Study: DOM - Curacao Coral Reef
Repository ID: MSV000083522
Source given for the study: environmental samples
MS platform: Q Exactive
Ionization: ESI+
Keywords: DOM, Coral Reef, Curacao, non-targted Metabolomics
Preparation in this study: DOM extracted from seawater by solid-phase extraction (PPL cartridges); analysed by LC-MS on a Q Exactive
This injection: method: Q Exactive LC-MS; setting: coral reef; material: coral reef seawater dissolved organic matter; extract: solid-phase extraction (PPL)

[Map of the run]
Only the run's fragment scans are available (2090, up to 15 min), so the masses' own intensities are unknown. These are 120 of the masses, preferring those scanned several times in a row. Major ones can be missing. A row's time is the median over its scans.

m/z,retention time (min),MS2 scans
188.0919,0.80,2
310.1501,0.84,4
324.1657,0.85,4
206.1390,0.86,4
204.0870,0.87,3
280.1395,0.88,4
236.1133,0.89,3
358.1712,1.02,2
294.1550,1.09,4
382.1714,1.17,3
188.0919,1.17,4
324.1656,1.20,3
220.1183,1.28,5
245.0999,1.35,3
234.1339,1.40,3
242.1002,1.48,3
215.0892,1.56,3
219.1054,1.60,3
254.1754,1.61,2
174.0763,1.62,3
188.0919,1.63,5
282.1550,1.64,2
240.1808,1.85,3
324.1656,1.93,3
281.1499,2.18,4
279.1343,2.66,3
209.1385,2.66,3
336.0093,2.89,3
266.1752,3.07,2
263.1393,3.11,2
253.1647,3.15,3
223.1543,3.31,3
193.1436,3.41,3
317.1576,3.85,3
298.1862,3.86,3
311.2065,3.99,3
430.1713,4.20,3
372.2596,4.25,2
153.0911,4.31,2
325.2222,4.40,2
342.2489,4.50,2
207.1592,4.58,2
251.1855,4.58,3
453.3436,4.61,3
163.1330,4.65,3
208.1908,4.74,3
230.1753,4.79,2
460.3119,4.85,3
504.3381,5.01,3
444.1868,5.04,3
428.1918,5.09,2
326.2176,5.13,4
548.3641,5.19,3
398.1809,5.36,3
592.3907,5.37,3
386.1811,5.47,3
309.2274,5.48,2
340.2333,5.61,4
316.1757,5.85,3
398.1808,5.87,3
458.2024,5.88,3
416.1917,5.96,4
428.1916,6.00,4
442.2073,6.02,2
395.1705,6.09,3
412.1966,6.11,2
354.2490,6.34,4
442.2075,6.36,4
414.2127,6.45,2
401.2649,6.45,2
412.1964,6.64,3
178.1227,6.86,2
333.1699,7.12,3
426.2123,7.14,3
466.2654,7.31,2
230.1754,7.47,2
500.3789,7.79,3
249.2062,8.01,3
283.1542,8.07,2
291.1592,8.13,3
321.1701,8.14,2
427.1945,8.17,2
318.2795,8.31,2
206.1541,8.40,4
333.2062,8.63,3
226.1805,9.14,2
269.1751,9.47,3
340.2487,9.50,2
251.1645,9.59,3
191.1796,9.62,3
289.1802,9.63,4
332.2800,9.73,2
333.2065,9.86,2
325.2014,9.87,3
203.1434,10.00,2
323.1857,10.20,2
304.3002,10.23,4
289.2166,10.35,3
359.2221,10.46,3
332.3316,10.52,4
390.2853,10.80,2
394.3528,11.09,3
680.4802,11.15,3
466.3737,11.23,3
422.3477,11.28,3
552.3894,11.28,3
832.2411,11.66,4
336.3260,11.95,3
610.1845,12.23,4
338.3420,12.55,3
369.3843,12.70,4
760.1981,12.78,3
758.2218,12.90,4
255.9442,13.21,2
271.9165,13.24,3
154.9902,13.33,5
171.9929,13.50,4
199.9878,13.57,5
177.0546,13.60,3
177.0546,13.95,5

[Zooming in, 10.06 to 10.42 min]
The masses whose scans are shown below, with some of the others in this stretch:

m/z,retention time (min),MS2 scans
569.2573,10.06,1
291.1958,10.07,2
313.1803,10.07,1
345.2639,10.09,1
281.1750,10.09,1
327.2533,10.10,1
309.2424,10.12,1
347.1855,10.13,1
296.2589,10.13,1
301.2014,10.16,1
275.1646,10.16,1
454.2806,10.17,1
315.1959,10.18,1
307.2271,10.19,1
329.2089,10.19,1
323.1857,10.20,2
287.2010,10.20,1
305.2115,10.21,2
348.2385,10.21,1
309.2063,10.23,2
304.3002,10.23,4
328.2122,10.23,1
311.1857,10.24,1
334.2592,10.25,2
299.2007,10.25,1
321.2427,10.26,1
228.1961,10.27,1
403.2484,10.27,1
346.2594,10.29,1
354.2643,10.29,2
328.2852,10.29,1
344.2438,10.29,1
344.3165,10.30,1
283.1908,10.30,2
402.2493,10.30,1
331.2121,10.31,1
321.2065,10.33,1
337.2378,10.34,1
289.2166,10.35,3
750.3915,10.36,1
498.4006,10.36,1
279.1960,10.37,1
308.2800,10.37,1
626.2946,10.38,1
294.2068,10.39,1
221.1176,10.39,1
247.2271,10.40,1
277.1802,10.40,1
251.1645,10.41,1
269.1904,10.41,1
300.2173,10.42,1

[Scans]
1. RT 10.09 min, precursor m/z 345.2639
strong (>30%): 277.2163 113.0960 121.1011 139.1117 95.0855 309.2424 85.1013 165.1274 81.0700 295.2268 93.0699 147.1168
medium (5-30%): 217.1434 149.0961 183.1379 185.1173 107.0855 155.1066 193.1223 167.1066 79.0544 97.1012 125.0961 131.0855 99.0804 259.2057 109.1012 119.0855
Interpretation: Tentatively the lipid FA 18:1;O3 methyl ester (C19H36O5, [M+H]+). (p = 0.54).
Peaks:
  79.0544: C6H7+
  81.0700: C6H9+
  85.1013: C6H13+
  93.0699: C7H9+
  95.0855: C7H11+
  97.1012: C7H13+
  99.0804: C6H11O+
  107.0855: C8H11+
  109.1012: C8H13+
  113.0960: C7H13O+
  119.0855: C9H11+
  121.1011: C9H13+
  125.0961: C8H13O+
  131.0855: C10H11+
  139.1117: C9H15O+
  147.1168: C11H15+
  149.0961: C10H13O+
  155.1066: C9H15O2+ loss of C10H22O3
  165.1274: C11H17O+
  167.1066: C10H15O2+
  183.1379: C11H19O2+ loss of C8H18O3
  185.1173: C10H17O3+ loss of C9H20O2
  217.1434: C11H21O4+ loss of C8H16O
  259.2057: C18H27O+
  277.2163: C18H29O2+
  295.2268: C18H31O3+
  309.2424: C19H33O3+ loss of 2 H2O

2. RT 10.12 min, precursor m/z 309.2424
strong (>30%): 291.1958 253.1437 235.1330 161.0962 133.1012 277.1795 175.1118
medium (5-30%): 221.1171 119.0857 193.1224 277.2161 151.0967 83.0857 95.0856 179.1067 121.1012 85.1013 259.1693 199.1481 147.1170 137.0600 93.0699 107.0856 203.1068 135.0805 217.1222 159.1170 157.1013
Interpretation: Elutes with scan 1, and the two masses fit one molecule, C19H36O5, as [M+H]+ there and [M+H-2H2O]+ here. The ion is then C19H33O3+.
Peaks:
  83.0857: C6H11+
  85.1013: C6H13+
  93.0699: C7H9+
  95.0856: C7H11+
  107.0856: C8H11+
  119.0857: C9H11+ loss of C10H22O3
  121.1012: C9H13+ loss of C10H20O3
  133.1012: C10H13+ loss of C9H20O3
  135.0805: C9H11O+ loss of C10H22O2
  137.0600: C8H9O2+ loss of C11H24O
  147.1170: C11H15+ loss of C8H18O3
  157.1013: C12H13+
  159.1170: C12H15+
  161.0962: C11H13O+
  179.1067: C11H15O2+ loss of C8H18O
  193.1224: C12H17O2+ loss of C7H16O
  277.2161: C18H29O2+ loss of CH4O

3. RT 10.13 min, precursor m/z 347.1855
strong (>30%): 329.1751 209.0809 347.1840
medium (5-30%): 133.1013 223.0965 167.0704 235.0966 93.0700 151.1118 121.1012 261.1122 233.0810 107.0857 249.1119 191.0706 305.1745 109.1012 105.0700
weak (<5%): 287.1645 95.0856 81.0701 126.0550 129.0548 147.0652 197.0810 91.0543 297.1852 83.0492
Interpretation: Best ion formula, uncertain: C20H27O5+. (p = 0.81).
Peaks:
  81.0701: C6H9+
  93.0700: C7H9+
  95.0856: C7H11+
  105.0700: C8H9+
  107.0857: C8H11+
  109.1012: C8H13+
  121.1012: C9H13+
  129.0548: C6H9O3+
  133.1013: C10H13+
  147.0652: C6H11O4+
  151.1118: C10H15O+ loss of C10H12O4
  167.0704: C9H11O3+ loss of C11H16O2
  191.0706: C11H11O3+ loss of C9H16O2
  209.0809: C11H13O4+ loss of C9H14O
  223.0965: C12H15O4+ loss of C8H12O
  233.0810: C13H13O4+ loss of C7H14O
  235.0966: C13H15O4+ loss of C7H12O
  249.1119: C14H17O4+ loss of C6H10O
  261.1122: C15H17O4+ loss of C5H10O
  287.1645: C18H23O3+ loss of C2H4O2
  305.1745: C18H25O4+ loss of C2H2O
  329.1751: C20H25O4+ loss of H2O
  347.1840: C20H27O5+ (precursor)

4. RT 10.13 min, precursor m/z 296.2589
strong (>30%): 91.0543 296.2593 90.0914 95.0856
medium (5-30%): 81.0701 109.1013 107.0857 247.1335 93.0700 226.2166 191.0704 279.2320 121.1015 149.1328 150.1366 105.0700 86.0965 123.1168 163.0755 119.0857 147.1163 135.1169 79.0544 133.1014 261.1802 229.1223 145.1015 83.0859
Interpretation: The ion is C18H34NO2+. (p = 1.00).
Peaks:
  79.0544: C6H7+
  81.0701: C6H9+
  83.0859: C6H11+
  91.0543: C7H7+
  93.0700: C7H9+
  95.0856: C7H11+
  105.0700: C8H9+
  107.0857: C8H11+ loss of C10H23NO2
  109.1013: C8H13+ loss of C10H21NO2
  119.0857: C9H11+
  121.1015: C9H13+ loss of C9H21NO2
  123.1168: C9H15+ loss of C9H19NO2
  133.1014: C10H13+
  135.1169: C10H15+ loss of C8H19NO2
  145.1015: C11H13+
  147.1163: C11H15+
  149.1328: C11H17+ loss of C7H17NO2
  226.2166: C14H28NO+ loss of C4H6O
  279.2320: C18H31O2+ loss of NH3
  296.2593: C18H34NO2+ (precursor)

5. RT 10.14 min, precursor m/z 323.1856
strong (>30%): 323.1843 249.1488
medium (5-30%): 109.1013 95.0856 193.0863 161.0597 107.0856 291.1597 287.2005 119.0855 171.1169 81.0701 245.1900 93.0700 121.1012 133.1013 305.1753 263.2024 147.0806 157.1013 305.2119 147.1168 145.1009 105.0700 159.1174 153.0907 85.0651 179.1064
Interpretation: The ion is C18H27O5+. (p = 1.00).
Peaks:
  81.0701: C6H9+
  85.0651: C5H9O+
  93.0700: C7H9+
  95.0856: C7H11+
  105.0700: C8H9+
  107.0856: C8H11+
  109.1013: C8H13+
  119.0855: C9H11+
  121.1012: C9H13+
  133.1013: C10H13+ loss of C8H14O5
  145.1009: C11H13+ loss of C7H14O5
  147.0806: C10H11O+ loss of C8H16O4
  147.1168: C11H15+ loss of C7H12O5
  153.0907: C9H13O2+ loss of C9H14O3
  157.1013: C12H13+ loss of C6H14O5
  159.1174: C12H15+ loss of C6H12O5
  161.0597: C10H9O2+ loss of C8H18O3
  171.1169: C13H15+ loss of C5H12O5
  179.1064: C11H15O2+ loss of C7H12O3
  193.0863: C11H13O3+ loss of C7H14O2
  245.1900: C17H25O+ loss of CH2O4
  249.1488: C15H21O3+ loss of C3H6O2
  291.1597: C17H23O4+ loss of CH4O
  305.1753: C18H25O4+ loss of H2O
  323.1843: C18H27O5+ (precursor)

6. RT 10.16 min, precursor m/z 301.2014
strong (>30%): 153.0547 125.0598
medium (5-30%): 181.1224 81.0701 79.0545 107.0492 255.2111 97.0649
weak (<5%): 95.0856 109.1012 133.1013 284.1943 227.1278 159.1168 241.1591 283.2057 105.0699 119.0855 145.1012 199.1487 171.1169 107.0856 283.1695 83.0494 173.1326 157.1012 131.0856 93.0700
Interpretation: The ion is C16H29O5+. This ion alone may not settle the call. (p = 0.94).
Peaks:
  79.0545: C6H7+
  81.0701: C6H9+
  95.0856: C7H11+
  97.0649: C6H9O+
  107.0492: C7H7O+
  109.1012: C8H13+ loss of C8H16O5
  125.0598: C7H9O2+ loss of C9H20O3
  153.0547: C8H9O3+
  181.1224: C11H17O2+ loss of C5H12O3

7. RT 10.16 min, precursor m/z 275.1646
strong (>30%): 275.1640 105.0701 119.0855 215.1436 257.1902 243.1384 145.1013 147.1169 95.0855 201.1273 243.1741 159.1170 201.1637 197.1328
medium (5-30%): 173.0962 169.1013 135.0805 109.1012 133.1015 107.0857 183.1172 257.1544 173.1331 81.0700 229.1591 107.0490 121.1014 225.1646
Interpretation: The ion is C17H23O3+. (p = 0.99).
Peaks:
  81.0700: C6H9+ loss of C11H14O3
  95.0855: C7H11+ loss of C10H12O3
  105.0701: C8H9+ loss of C9H14O3
  107.0490: C7H7O+ loss of C10H16O2
  107.0857: C8H11+ loss of C9H12O3
  109.1012: C8H13+ loss of C9H10O3
  119.0855: C9H11+ loss of C8H12O3
  121.1014: C9H13+ loss of C8H10O3
  133.1015: C10H13+ loss of C7H10O3
  135.0805: C9H11O+ loss of C8H12O2
  145.1013: C11H13+ loss of C6H10O3
  147.1169: C11H15+ loss of C6H8O3
  159.1170: C12H15+ loss of C5H8O3
  169.1013: C13H13+ loss of C4H10O3
  173.0962: C12H13O+ loss of C5H10O2
  173.1331: C13H17+ loss of C4H6O3
  183.1172: C14H15+ loss of C3H8O3
  197.1328: C15H17+ loss of C2H6O3
  201.1273: C14H17O+ loss of C3H6O2
  201.1637: C15H21+ loss of C2H2O3
  215.1436: C15H19O+ loss of C2H4O2
  229.1591: C16H21O+ loss of CH2O2
  243.1384: C16H19O2+ loss of CH4O
  257.1544: C17H21O2+ loss of H2O
  275.1640: C17H23O3+ (precursor)

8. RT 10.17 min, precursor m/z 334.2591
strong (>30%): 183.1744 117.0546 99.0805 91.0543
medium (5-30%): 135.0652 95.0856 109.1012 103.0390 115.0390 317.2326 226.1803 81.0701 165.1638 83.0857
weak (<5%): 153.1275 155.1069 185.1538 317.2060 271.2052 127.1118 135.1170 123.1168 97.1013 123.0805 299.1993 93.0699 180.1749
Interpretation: Best ion formula, uncertain: C17H36NO5+.
Peaks:
  81.0701: C6H9+
  83.0857: C6H11+
  91.0543: C7H7+
  95.0856: C7H11+
  99.0805: C6H11O+
  103.0390: C4H7O3+
  109.1012: C8H13+
  115.0390: C5H7O3+
  117.0546: C5H9O3+
  135.0652: C5H11O4+ loss of C12H25NO
  153.1275: C10H17O+
  155.1069: C9H15O2+
  165.1638: C12H21+
  183.1744: C12H23O+ loss of C5H13NO4
  185.1538: C11H21O2+ loss of C6H15NO3
  317.2326: C17H33O5+ loss of NH3

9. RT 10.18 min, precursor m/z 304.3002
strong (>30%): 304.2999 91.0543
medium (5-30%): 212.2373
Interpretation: Benzododecinium, CCCCCCCCCCCC[N+](C)(C)Cc1ccccc1 or a close isomer (C21H38N, [M]+). (p = 0.97).
Peaks:
  91.0543: C7H7+
  212.2373: C14H30N+ loss of C7H8
  304.2999: C21H38N+ (precursor)

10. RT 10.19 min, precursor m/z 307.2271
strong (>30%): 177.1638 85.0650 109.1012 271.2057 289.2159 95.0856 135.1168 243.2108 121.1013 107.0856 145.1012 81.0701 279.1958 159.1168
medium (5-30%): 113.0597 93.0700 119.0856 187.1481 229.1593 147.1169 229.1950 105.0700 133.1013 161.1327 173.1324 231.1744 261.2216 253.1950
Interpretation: The ion is C19H31O3+. (p = 1.00).
Peaks:
  81.0701: C6H9+
  85.0650: C5H9O+
  93.0700: C7H9+
  95.0856: C7H11+
  105.0700: C8H9+
  107.0856: C8H11+
  109.1012: C8H13+ loss of C11H18O3
  113.0597: C6H9O2+ loss of C13H22O
  119.0856: C9H11+ loss of C10H20O3
  121.1013: C9H13+ loss of C10H18O3
  133.1013: C10H13+ loss of C9H18O3
  135.1168: C10H15+ loss of C9H16O3
  145.1012: C11H13+ loss of C8H18O3
  147.1169: C11H15+ loss of C8H16O3
  159.1168: C12H15+ loss of C7H16O3
  161.1327: C12H17+ loss of C7H14O3
  173.1324: C13H17+ loss of C6H14O3
  177.1638: C13H21+ loss of C6H10O3
  187.1481: C14H19+ loss of C5H12O3
  229.1593: C16H21O+
  229.1950: C17H25+ loss of C2H6O3
  231.1744: C16H23O+ loss of C3H8O2
  243.2108: C18H27+ loss of CH2O2 + H2O
  253.1950: C19H25+ loss of 3 H2O
  261.2216: C18H29O+ loss of CH2O2
  271.2057: C19H27O+ loss of 2 H2O
  279.1958: C17H27O3+ loss of C2H4
  289.2159: C19H29O2+ loss of H2O

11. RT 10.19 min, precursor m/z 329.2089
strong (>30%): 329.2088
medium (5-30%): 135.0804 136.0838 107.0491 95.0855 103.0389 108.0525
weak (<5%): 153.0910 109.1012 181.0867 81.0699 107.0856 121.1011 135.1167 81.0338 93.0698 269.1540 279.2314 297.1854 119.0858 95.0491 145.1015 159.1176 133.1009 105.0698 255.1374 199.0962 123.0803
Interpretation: Best ion formula, uncertain: C19H30NaO3+. (p = 0.66).
Peaks:
  81.0338: C5H5O+
  81.0699: C6H9+
  93.0698: C7H9+
  95.0491: C6H7O+
  95.0855: C7H11+
  103.0389: C4H7O3+
  105.0698: C8H9+
  107.0491: C7H7O+
  107.0856: C8H11+
  109.1012: C8H13+
  119.0858: C9H11+
  121.1011: C9H13+
  123.0803: C8H11O+
  133.1009: C10H13+ loss of C9H17NaO3
  135.0804: C9H11O+ loss of C10H19NaO2
  135.1167: C10H15+ loss of C9H15NaO3
  145.1015: C11H13+ loss of C8H17NaO3
  153.0910: C9H13O2+ loss of C10H17NaO
  159.1176: C12H15+ loss of C7H15NaO3
  181.0867: C10H13O3+ loss of C9H17Na
  329.2088: C19H30NaO3+ (precursor)
Structure candidates for C19H30O3 [M+Na]+, most likely first:
  Oxandrolone, CC12COC(=O)CC1CCC1C2CCC2(C)C1CCC2(C)O (0.24)
  none of these (0.76)

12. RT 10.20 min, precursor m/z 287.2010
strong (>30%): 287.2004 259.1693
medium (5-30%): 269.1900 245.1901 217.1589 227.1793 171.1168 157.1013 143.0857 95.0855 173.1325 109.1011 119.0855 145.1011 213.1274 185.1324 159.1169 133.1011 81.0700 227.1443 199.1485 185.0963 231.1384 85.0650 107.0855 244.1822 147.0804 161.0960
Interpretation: The ion is C19H27O2+. (p = 1.00).
Peaks:
  81.0700: C6H9+
  85.0650: C5H9O+
  95.0855: C7H11+ loss of C12H16O2
  107.0855: C8H11+ loss of C11H16O2
  109.1011: C8H13+ loss of C11H14O2
  119.0855: C9H11+ loss of C10H16O2
  133.1011: C10H13+ loss of C9H14O2
  143.0857: C11H11+ loss of C8H16O2
  145.1011: C11H13+ loss of C8H14O2
  147.0804: C10H11O+ loss of C9H16O
  157.1013: C12H13+ loss of C7H14O2
  159.1169: C12H15+ loss of C7H12O2
  161.0960: C11H13O+ loss of C8H14O
  171.1168: C13H15+ loss of C6H12O2
  173.1325: C13H17+ loss of C6H10O2
  185.0963: C13H13O+ loss of C6H14O
  185.1324: C14H17+ loss of C5H10O2
  199.1485: C15H19+ loss of C4H8O2
  213.1274: C15H17O+ loss of C4H10O
  217.1589: C15H21O+ loss of C4H6O
  227.1793: C17H23+ loss of C2H4O2
  231.1384: C15H19O2+ loss of C4H8
  245.1901: C17H25O+ loss of C2H2O
  259.1693: C17H23O2+ loss of C2H4
  269.1900: C19H25O+ loss of H2O
  287.2004: C19H27O2+ (precursor)

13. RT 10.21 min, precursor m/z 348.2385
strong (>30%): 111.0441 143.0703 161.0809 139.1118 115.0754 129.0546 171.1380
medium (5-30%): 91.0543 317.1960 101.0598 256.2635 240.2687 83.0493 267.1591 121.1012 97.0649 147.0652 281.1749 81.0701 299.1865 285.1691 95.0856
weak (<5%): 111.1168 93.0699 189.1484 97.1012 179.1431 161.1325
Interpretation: The ion is C17H34NO6+. (p = 1.00).
Peaks:
  81.0701: C6H9+
  83.0493: C5H7O+
  91.0543: C7H7+
  95.0856: C7H11+
  97.0649: C6H9O+
  101.0598: C5H9O2+
  111.0441: C6H7O2+
  111.1168: C8H15+
  115.0754: C6H11O2+
  121.1012: C9H13+
  129.0546: C6H9O3+
  139.1118: C9H15O+
  143.0703: C7H11O3+
  147.0652: C6H11O4+
  161.0809: C7H13O4+ loss of C10H21NO2
  171.1380: C10H19O2+ loss of C7H15NO4
  267.1591: C15H23O4+
  281.1749: C16H25O4+
  285.1691: C15H25O5+
  299.1865: C16H27O5+
  317.1960: C16H29O6+ loss of CH5N

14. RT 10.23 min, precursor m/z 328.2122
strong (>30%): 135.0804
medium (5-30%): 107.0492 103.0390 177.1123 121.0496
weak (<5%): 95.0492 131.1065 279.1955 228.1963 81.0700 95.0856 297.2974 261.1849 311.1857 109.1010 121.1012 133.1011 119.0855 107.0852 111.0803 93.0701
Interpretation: The ion is C17H30NO5+. (p = 0.99).
Peaks:
  95.0492: C6H7O+
  103.0390: C4H7O3+
  107.0492: C7H7O+
  121.0496: C4H9O4+
  135.0804: C9H11O+ loss of C8H19NO4

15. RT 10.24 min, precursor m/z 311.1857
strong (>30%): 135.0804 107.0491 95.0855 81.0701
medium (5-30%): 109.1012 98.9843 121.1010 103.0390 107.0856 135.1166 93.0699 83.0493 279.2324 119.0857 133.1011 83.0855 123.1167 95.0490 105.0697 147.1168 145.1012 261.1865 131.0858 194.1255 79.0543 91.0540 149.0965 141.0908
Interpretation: The ion is C17H27O5+. This ion alone may not settle the call. (p = 0.95).
Peaks:
  79.0543: C6H7+
  81.0701: C6H9+
  83.0493: C5H7O+
  83.0855: C6H11+
  91.0540: C7H7+
  93.0699: C7H9+
  95.0490: C6H7O+
  95.0855: C7H11+
  103.0390: C4H7O3+
  105.0697: C8H9+
  107.0491: C7H7O+
  107.0856: C8H11+
  109.1012: C8H13+
  119.0857: C9H11+ loss of C8H16O5
  121.1010: C9H13+ loss of C8H14O5
  123.1167: C9H15+ loss of C8H12O5
  131.0858: C10H11+ loss of C7H16O5
  133.1011: C10H13+ loss of C7H14O5
  135.0804: C9H11O+ loss of C8H16O4
  135.1166: C10H15+ loss of C7H12O5
  141.0908: C8H13O2+ loss of C9H14O3
  145.1012: C11H13+ loss of C6H14O5
  147.1168: C11H15+ loss of C6H12O5
  149.0965: C10H13O+ loss of C7H14O4

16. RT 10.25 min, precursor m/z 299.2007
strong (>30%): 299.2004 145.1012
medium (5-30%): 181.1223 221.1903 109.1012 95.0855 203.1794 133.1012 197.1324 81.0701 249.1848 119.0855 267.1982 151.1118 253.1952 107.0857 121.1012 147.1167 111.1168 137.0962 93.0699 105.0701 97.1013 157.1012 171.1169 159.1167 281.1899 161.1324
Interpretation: The ion is C20H27O2+. (p = 1.00).
Peaks:
  81.0701: C6H9+
  93.0699: C7H9+
  95.0855: C7H11+
  97.1013: C7H13+
  105.0701: C8H9+ loss of C12H18O2
  107.0857: C8H11+ loss of C12H16O2
  109.1012: C8H13+ loss of C12H14O2
  111.1168: C8H15+ loss of C12H12O2
  119.0855: C9H11+ loss of C11H16O2
  121.1012: C9H13+ loss of C11H14O2
  133.1012: C10H13+ loss of C10H14O2
  137.0962: C9H13O+ loss of C11H14O
  145.1012: C11H13+ loss of C9H14O2
  147.1167: C11H15+ loss of C9H12O2
  151.1118: C10H15O+ loss of C10H12O
  157.1012: C12H13+ loss of C8H14O2
  159.1167: C12H15+ loss of C8H12O2
  161.1324: C12H17+ loss of C8H10O2
  171.1169: C13H15+ loss of C7H12O2
  181.1223: C11H17O2+ loss of C9H10
  197.1324: C15H17+ loss of C5H10O2
  203.1794: C15H23+ loss of C5H4O2
  249.1848: C16H25O2+ loss of C4H2
  253.1952: C19H25+ loss of CH2O2
  281.1899: C20H25O+ loss of H2O
  299.2004: C20H27O2+ (precursor)

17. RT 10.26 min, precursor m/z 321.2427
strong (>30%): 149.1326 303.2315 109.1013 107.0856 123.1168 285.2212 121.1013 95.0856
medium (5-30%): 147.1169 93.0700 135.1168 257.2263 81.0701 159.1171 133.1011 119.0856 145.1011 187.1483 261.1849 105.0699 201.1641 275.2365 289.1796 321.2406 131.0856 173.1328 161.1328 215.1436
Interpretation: Ion C20H33O3+, likely [M+H]+ of C20H32O3; structure open. (p = 0.84).
Peaks:
  81.0701: C6H9+
  93.0700: C7H9+
  95.0856: C7H11+
  105.0699: C8H9+
  107.0856: C8H11+
  109.1013: C8H13+
  119.0856: C9H11+
  121.1013: C9H13+
  123.1168: C9H15+ loss of C11H18O3
  131.0856: C10H11+ loss of C10H22O3
  133.1011: C10H13+ loss of C10H20O3
  135.1168: C10H15+ loss of C10H18O3
  145.1011: C11H13+ loss of C9H20O3
  147.1169: C11H15+ loss of C9H18O3
  149.1326: C11H17+ loss of C9H16O3
  159.1171: C12H15+ loss of C8H18O3
  161.1328: C12H17+ loss of C8H16O3
  173.1328: C13H17+ loss of C7H16O3
  187.1483: C14H19+ loss of C6H14O3
  201.1641: C15H21+ loss of C5H12O3
  257.2263: C19H29+ loss of CH2O2 + H2O
  261.1849: C17H25O2+ loss of C3H8O
  275.2365: C19H31O+ loss of CH2O2
  285.2212: C20H29O+ loss of 2 H2O
  303.2315: C20H31O2+ loss of H2O
  321.2406: C20H33O3+ (precursor)

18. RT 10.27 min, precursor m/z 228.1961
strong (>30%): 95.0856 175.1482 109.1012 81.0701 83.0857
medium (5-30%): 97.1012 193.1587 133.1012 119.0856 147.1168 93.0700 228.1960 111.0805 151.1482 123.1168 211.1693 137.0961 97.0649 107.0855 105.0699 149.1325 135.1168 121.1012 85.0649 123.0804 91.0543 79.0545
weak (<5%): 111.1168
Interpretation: The ion is C13H26NO2+. (p = 1.00).
Peaks:
  79.0545: C6H7+
  81.0701: C6H9+ loss of C7H17NO2
  83.0857: C6H11+ loss of C7H15NO2
  85.0649: C5H9O+ loss of C8H17NO
  91.0543: C7H7+
  93.0700: C7H9+
  95.0856: C7H11+ loss of C6H15NO2
  97.0649: C6H9O+ loss of C7H17NO
  97.1012: C7H13+ loss of C6H13NO2
  105.0699: C8H9+
  107.0855: C8H11+
  109.1012: C8H13+ loss of C5H13NO2
  111.0805: C7H11O+ loss of C6H15NO
  111.1168: C8H15+ loss of C5H11NO2
  119.0856: C9H11+
  121.1012: C9H13+
  123.0804: C8H11O+
  123.1168: C9H15+ loss of C4H11NO2
  133.1012: C10H13+
  135.1168: C10H15+
  147.1168: C11H15+
  149.1325: C11H17+
  151.1482: C11H19+ loss of C2H7NO2
  175.1482: C13H19+ loss of 2 H2O + NH3
  193.1587: C13H21O+ loss of H2O + NH3
  211.1693: C13H23O2+ loss of NH3
  228.1960: C13H26NO2+ (precursor)

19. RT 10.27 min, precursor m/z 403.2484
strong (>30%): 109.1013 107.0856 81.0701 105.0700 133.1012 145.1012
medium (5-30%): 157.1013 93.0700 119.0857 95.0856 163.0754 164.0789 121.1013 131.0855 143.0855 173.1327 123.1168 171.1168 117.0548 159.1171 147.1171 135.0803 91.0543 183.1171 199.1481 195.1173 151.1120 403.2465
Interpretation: Ion C24H35O5+, likely [M+H]+ of C24H34O5; structure open. (p = 0.83).
Peaks:
  81.0701: C6H9+
  91.0543: C7H7+
  93.0700: C7H9+
  95.0856: C7H11+
  105.0700: C8H9+
  107.0856: C8H11+
  109.1013: C8H13+
  117.0548: C5H9O3+
  119.0857: C9H11+
  121.1013: C9H13+
  123.1168: C9H15+
  131.0855: C10H11+
  133.1012: C10H13+
  135.0803: C9H11O+
  143.0855: C11H11+
  145.1012: C11H13+
  147.1171: C11H15+
  151.1120: C10H15O+
  157.1013: C12H13+
  159.1171: C12H15+
  163.0754: C10H11O2+
  171.1168: C13H15+
  173.1327: C13H17+
  183.1171: C14H15+
  195.1173: C15H15+
  199.1481: C15H19+
  403.2465: C24H35O5+ (precursor)

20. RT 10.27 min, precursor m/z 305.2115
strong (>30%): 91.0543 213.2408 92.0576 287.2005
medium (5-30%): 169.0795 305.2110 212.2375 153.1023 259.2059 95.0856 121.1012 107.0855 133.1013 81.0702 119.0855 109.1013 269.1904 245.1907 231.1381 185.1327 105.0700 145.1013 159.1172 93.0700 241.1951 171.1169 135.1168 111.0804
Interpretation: Ion C19H29O3+, likely [M+H]+ of C19H28O3; structure open. This scan alone may not settle the call. (p = 0.86).
Peaks:
  81.0702: C6H9+
  91.0543: C7H7+
  93.0700: C7H9+
  95.0856: C7H11+
  105.0700: C8H9+
  107.0855: C8H11+ loss of C11H18O3
  109.1013: C8H13+ loss of C11H16O3
  111.0804: C7H11O+ loss of C12H18O2
  119.0855: C9H11+ loss of C10H18O3
  121.1012: C9H13+ loss of C10H16O3
  133.1013: C10H13+ loss of C9H16O3
  135.1168: C10H15+ loss of C9H14O3
  145.1013: C11H13+ loss of C8H16O3
  159.1172: C12H15+ loss of C7H14O3
  171.1169: C13H15+ loss of C6H14O3
  185.1327: C14H17+ loss of C5H12O3
  231.1381: C15H19O2+ loss of C4H10O
  241.1951: C18H25+ loss of CH2O2 + H2O
  245.1907: C17H25O+ loss of C2H4O2
  259.2059: C18H27O+ loss of CH2O2
  269.1904: C19H25O+ loss of 2 H2O
  287.2005: C19H27O2+ loss of H2O
  305.2110: C19H29O3+ (precursor)

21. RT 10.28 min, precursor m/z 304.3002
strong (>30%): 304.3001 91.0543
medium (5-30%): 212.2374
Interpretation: Benzododecinium, CCCCCCCCCCCC[N+](C)(C)Cc1ccccc1 or a close isomer (C21H38N, [M]+). (p = 0.97).
Peaks:
  91.0543: C7H7+
  212.2374: C14H30N+ loss of C7H8
  304.3001: C21H38N+ (precursor)

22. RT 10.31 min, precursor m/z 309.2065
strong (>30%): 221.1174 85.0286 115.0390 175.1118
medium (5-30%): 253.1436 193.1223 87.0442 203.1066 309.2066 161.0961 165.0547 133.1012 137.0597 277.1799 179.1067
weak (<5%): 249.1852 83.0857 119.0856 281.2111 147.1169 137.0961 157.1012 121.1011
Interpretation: Ion C18H29O4+, likely [M+H]+ of C18H28O4; structure open. (p = 0.84).
Peaks:
  85.0286: C4H5O2+
  87.0442: C4H7O2+
  115.0390: C5H7O3+ loss of C13H22O
  133.1012: C10H13+ loss of C8H16O4
  137.0597: C8H9O2+ loss of C10H20O2
  161.0961: C11H13O+ loss of C7H16O3
  165.0547: C9H9O3+ loss of C9H20O
  175.1118: C12H15O+ loss of C6H14O3
  179.1067: C11H15O2+ loss of C7H14O2
  193.1223: C12H17O2+ loss of C6H12O2
  221.1174: C13H17O3+ loss of C5H12O
  249.1852: C16H25O2+ loss of C2H4O2
  253.1436: C14H21O4+ loss of C4H8
  277.1799: C17H25O3+ loss of CH4O
  309.2066: C18H29O4+ (precursor)

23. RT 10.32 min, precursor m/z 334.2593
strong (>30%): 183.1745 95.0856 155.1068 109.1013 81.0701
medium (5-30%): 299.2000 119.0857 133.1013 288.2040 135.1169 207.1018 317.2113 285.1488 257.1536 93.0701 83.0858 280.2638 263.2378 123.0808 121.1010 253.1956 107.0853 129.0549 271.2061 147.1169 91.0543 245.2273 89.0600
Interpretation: Ion C17H36NO5+, likely [M+NH4]+ of C17H32O5; structure open. (p = 0.92).
Peaks:
  81.0701: C6H9+
  83.0858: C6H11+
  91.0543: C7H7+
  93.0701: C7H9+
  95.0856: C7H11+
  107.0853: C8H11+
  109.1013: C8H13+
  119.0857: C9H11+
  121.1010: C9H13+
  123.0808: C8H11O+
  129.0549: C6H9O3+
  133.1013: C10H13+
  135.1169: C10H15+
  147.1169: C11H15+
  155.1068: C9H15O2+
  183.1745: C12H23O+ loss of C5H13NO4

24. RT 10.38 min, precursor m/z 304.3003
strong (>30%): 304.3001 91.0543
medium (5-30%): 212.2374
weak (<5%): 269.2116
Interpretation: The ion is C21H38N+. (p = 1.00).
Peaks:
  91.0543: C7H7+
  212.2374: C14H30N+ loss of C7H8
  304.3001: C21H38N+ (precursor)

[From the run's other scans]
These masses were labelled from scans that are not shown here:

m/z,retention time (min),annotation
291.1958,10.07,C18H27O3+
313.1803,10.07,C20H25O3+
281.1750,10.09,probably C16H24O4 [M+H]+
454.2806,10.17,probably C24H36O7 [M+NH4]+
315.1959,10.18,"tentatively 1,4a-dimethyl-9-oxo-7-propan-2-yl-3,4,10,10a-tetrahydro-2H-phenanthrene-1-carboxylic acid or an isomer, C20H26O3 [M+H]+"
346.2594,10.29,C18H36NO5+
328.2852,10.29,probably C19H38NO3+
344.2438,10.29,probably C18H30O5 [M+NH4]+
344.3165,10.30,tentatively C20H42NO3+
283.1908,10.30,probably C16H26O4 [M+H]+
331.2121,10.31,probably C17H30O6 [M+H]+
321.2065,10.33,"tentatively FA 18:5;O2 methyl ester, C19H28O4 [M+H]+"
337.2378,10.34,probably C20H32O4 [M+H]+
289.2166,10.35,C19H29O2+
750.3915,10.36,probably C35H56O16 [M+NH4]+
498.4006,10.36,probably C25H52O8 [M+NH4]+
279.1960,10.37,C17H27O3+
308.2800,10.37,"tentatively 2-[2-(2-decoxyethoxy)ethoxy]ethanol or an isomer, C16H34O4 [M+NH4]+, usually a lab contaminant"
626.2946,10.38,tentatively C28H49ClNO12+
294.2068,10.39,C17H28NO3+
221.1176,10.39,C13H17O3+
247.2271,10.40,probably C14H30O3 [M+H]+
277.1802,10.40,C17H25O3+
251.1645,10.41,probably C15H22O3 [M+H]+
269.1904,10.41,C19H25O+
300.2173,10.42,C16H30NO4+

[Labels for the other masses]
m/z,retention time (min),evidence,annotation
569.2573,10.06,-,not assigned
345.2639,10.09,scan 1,"tentatively FA 18:1;O3 methyl ester, C19H36O5 [M+H]+"
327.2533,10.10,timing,probably [M+H-H2O]+ of the molecule that gives 345.2639 (tentatively FA 18:1;O3 methyl ester)
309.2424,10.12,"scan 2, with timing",probably [M+H-2H2O]+ of the molecule that gives 345.2639 (tentatively FA 18:1;O3 methyl ester)
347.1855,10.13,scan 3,tentatively C20H27O5+
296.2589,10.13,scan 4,C18H34NO2+
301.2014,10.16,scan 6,probably C16H29O5+
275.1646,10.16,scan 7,C17H23O3+
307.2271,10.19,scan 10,C19H31O3+
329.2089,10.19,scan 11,tentatively C19H30NaO3+
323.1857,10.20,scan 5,C18H27O5+
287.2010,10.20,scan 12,C19H27O2+
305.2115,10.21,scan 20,probably C19H28O3 [M+H]+
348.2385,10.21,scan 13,C17H34NO6+
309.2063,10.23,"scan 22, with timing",probably [M+H-H2O]+ of the molecule that gives 344.2438 (C18H30O5)
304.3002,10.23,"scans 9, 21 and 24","Benzododecinium or an isomer, C21H38N [M]+, usually a lab contaminant"
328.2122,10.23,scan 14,C17H30NO5+
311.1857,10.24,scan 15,probably C17H27O5+
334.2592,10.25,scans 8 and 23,probably C17H32O5 [M+NH4]+
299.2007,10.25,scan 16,C20H27O2+
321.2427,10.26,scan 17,probably C20H32O3 [M+H]+
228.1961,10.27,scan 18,C13H26NO2+
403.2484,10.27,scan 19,probably C24H34O5 [M+H]+
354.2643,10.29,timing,probably [M+NH4]+ of the molecule that gives 337.2378 (C20H32O4)
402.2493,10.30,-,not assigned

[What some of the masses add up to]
- At 10.09 min, 3 masses probably come from one molecule, tentatively FA 18:1;O3 methyl ester (C19H36O5): 345.2639 [M+H]+, 327.2533 [M+H-H2O]+ and 309.2424 [M+H-2H2O]+.
- At 10.29 min, 2 masses probably come from one molecule, C18H30O5: 344.2438 [M+NH4]+ and 309.2063 [M+H-H2O]+.
- At 10.34 min, 2 masses probably come from one molecule, C20H32O4: 337.2378 [M+H]+ and 354.2643 [M+NH4]+.